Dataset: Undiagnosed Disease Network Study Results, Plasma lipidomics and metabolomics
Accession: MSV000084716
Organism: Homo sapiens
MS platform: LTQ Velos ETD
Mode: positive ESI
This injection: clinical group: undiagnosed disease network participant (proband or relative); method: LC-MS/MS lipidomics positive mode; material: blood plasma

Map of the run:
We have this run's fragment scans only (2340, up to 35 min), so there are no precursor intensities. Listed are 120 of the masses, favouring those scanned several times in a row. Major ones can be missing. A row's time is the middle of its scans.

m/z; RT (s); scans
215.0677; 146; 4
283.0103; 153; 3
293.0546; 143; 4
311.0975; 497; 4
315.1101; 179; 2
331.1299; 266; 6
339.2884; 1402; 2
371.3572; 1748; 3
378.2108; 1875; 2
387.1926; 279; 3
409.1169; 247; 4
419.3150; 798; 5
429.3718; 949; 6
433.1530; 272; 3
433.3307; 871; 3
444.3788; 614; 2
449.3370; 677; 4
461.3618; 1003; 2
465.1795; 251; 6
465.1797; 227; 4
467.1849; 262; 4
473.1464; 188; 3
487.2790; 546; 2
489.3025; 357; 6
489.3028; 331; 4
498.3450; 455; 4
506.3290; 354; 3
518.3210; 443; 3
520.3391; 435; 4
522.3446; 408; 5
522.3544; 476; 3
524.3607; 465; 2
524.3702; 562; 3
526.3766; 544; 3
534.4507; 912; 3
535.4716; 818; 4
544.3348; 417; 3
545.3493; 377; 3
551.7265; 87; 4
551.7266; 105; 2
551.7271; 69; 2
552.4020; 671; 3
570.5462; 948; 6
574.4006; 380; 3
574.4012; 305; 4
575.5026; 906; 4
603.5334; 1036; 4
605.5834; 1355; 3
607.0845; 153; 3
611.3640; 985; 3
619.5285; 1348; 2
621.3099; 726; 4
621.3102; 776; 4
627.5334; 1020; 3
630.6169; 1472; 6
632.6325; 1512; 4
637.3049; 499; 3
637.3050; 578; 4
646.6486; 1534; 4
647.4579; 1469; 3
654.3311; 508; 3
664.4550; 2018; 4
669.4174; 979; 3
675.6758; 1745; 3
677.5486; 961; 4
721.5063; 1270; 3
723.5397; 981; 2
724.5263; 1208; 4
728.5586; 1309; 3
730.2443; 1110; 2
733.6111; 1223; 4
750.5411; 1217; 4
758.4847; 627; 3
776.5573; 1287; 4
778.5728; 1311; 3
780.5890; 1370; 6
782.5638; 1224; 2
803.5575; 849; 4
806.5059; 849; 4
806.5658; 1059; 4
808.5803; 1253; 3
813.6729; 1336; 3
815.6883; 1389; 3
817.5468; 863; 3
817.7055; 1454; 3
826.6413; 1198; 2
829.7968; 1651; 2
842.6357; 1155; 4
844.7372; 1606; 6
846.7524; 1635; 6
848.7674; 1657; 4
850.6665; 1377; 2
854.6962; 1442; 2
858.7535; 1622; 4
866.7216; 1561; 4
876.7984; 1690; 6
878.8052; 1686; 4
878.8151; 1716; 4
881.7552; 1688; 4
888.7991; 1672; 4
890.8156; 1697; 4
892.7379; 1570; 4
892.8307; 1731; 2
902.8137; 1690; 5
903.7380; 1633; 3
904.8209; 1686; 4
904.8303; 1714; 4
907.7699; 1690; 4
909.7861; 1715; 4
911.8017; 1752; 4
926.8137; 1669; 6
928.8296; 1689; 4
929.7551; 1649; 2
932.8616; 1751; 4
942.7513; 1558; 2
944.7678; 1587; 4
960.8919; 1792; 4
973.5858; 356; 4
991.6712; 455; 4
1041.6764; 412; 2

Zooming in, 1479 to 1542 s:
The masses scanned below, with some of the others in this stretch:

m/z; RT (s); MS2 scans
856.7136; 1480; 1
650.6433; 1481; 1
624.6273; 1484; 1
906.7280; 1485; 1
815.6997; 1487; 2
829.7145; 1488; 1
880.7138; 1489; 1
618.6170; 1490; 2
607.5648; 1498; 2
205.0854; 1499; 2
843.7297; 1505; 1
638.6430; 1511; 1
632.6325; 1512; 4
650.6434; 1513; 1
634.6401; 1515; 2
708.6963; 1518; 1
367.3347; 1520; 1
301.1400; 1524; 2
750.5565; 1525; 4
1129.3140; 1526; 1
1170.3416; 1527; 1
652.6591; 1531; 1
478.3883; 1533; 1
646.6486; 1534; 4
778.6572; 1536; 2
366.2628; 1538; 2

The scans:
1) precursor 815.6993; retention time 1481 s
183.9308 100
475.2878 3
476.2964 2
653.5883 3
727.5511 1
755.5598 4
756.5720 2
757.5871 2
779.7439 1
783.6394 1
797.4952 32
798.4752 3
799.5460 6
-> Ion formula probably C47H96N2O6P+. Some main peaks are unassigned, so the spectrum may be mixed.

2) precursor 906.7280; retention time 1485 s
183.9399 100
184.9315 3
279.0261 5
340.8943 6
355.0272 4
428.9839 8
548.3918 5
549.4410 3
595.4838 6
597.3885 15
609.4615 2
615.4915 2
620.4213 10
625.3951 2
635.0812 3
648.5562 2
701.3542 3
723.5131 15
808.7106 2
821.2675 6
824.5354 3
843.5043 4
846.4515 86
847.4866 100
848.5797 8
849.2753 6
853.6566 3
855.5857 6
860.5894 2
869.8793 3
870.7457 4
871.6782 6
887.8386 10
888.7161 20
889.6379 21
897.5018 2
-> Ion formula probably C54H101NO7P+. This scan alone may not settle the call.

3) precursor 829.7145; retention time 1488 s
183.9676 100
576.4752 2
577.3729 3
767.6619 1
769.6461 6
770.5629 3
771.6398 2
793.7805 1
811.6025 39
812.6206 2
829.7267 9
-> Ion formula probably C48H98N2O6P+.

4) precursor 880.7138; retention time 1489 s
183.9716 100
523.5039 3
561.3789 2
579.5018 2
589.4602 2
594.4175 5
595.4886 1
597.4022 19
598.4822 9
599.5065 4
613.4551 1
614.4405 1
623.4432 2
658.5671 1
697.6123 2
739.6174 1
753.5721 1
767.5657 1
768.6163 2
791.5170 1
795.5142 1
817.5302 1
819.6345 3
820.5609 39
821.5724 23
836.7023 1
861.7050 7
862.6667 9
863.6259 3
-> Ion formula C52H99NO7P+; adduct and structure open. This scan alone may not settle the call. Some main peaks are unassigned, so the spectrum may be mixed.

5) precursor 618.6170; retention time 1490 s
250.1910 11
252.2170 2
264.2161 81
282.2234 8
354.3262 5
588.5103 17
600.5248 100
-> Ion formula C41H80NO2+; adduct and structure open. This scan alone may not settle the call. Some main peaks are unassigned, so the spectrum may be mixed.

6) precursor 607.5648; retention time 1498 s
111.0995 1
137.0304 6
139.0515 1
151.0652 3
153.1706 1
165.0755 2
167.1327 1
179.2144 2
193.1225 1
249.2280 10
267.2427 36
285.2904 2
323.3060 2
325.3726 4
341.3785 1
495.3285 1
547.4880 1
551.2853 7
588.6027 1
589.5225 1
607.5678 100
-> Ion formula C39H75O4+; adduct and structure open. This scan alone may not settle the call.

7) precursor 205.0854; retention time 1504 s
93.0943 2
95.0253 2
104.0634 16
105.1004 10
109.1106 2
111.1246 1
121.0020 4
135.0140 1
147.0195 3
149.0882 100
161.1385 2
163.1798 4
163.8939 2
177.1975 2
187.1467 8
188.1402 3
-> Ion formula probably C12H13O3+. This scan alone may not settle the call. Some main peaks are unassigned, so the spectrum may be mixed.

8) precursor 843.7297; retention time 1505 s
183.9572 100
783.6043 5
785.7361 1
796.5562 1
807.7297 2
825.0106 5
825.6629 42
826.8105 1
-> Ion formula C49H100N2O6P+; adduct and structure open. This scan alone may not settle the call.

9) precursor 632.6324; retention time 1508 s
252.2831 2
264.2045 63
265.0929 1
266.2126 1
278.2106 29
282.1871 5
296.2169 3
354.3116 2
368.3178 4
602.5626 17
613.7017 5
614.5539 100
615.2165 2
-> Ion formula probably C42H82NO2+. This scan alone may not settle the call. Some main peaks are unassigned, so the spectrum may be mixed.

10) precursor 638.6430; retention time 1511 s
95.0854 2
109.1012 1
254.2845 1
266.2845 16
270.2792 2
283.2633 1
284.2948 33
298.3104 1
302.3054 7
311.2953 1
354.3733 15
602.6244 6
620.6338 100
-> Likely the lipid Cer 41:0;O2 (C41H83NO3, [M+H]+). Estimated probability 0.82.
Annotated peaks:
- 266.2845 C18H36N+
- 284.2948 C18H38NO+
- 302.3054 C18H40NO2+
- 354.3733 C23H48NO+
- 602.6244 C41H80NO+ (2 H2O lost)
- 620.6338 C41H82NO2+ (H2O lost)

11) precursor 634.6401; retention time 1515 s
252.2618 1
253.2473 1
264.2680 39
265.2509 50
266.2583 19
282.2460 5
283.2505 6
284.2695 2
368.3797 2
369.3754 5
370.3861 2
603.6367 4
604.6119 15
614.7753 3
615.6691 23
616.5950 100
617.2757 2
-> Ion formula probably C42H82NO2+. The selected precursor is its M+2 isotope peak.

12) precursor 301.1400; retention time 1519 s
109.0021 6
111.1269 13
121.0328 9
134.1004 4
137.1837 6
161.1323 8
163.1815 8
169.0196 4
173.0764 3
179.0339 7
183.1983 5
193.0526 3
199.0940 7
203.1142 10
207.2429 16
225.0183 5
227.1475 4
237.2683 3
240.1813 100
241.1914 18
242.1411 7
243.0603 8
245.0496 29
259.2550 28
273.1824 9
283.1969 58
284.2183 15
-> Ion formula probably C16H22NaO4+. This scan alone may not settle the call.

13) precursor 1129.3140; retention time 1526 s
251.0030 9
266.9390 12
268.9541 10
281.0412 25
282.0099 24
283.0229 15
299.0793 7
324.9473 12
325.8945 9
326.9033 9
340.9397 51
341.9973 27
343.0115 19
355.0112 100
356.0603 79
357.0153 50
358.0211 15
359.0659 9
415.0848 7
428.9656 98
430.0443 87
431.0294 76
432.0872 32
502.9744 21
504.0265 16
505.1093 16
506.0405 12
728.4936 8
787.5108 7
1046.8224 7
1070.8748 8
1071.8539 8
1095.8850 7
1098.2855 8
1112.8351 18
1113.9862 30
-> Likely siloxane background ion. This scan alone may not settle the call. Estimated probability 0.93.

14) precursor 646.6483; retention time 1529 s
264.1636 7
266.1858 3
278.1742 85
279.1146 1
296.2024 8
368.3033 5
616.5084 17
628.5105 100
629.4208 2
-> Ion formula C43H84NO2+; adduct and structure open. This scan alone may not settle the call. Some main peaks are unassigned, so the spectrum may be mixed.

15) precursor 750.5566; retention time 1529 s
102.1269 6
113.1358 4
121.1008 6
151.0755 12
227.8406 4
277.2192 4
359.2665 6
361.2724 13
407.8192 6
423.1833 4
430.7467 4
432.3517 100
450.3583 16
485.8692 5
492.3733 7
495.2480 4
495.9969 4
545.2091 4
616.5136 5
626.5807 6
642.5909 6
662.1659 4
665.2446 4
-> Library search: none. Formula: undetermined. Low-mass fragments fit 151.0755 C9H11O2+, 121.1008 C9H13+.

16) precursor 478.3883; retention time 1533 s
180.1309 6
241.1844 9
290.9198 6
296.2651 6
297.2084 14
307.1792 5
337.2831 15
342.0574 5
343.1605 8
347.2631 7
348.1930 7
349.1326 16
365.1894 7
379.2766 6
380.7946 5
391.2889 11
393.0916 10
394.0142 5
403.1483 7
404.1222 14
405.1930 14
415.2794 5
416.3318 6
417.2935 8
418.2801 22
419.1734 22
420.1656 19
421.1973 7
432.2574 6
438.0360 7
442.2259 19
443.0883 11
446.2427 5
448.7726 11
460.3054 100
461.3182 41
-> Ion formula probably C29H52NO4+. This scan alone may not settle the call. Some main peaks are unassigned, so the spectrum may be mixed.

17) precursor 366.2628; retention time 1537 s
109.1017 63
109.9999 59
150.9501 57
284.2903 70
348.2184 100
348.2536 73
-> Ion formula probably C21H36NO4+.

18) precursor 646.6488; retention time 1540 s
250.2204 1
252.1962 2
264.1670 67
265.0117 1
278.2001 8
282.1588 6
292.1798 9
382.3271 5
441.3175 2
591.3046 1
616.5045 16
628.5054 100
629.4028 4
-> Ion formula probably C43H84NO2+. This scan alone may not settle the call. Some main peaks are unassigned, so the spectrum may be mixed.

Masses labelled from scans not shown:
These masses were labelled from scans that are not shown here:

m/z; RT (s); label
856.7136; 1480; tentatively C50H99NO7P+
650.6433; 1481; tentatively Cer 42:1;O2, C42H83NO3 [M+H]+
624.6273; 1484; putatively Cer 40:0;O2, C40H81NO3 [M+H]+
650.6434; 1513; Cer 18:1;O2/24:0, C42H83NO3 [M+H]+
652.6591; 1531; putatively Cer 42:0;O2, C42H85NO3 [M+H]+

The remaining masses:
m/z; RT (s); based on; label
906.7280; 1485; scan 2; tentatively C54H101NO7P+
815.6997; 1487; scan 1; tentatively C47H96N2O6P+ (the spectrum may be mixed)
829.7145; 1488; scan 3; tentatively C48H98N2O6P+
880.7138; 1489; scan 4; probably C52H99NO7P+ (the spectrum may be mixed)
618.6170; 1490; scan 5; probably C41H80NO2+ (the spectrum may be mixed)
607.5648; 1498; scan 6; probably C39H75O4+
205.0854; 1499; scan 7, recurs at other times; tentatively C12H13O3+ (the spectrum may be mixed) (perhaps background, or a peak's tail)
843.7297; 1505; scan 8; probably C49H100N2O6P+
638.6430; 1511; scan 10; likely Cer 41:0;O2, C41H83NO3 [M+H]+
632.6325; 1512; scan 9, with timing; probably [M+H-H2O]+ of the molecule that gives 650.6434 (Cer 18:1;O2/24:0)
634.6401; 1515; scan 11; perhaps an isotope peak of C42H82NO2+
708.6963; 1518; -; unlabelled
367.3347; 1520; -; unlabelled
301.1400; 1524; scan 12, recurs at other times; tentatively C16H22NaO4+ (perhaps background, or a peak's tail)
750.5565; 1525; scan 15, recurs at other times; unlabelled (perhaps background, or a peak's tail)
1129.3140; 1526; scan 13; probably a siloxane background ion
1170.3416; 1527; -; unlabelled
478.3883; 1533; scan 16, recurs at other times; tentatively C29H52NO4+ (the spectrum may be mixed) (perhaps background, or a peak's tail)
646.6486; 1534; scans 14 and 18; probably C43H84NO2+ (the spectrum may be mixed)
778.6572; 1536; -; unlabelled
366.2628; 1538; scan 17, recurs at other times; tentatively C21H36NO4+ (perhaps background, or a peak's tail)

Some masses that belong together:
- At 1513 s, 2 masses probably come from one molecule, Cer 18:1;O2/24:0 (C42H83NO3): 650.6434 [M+H]+ and 632.6325 [M+H-H2O]+.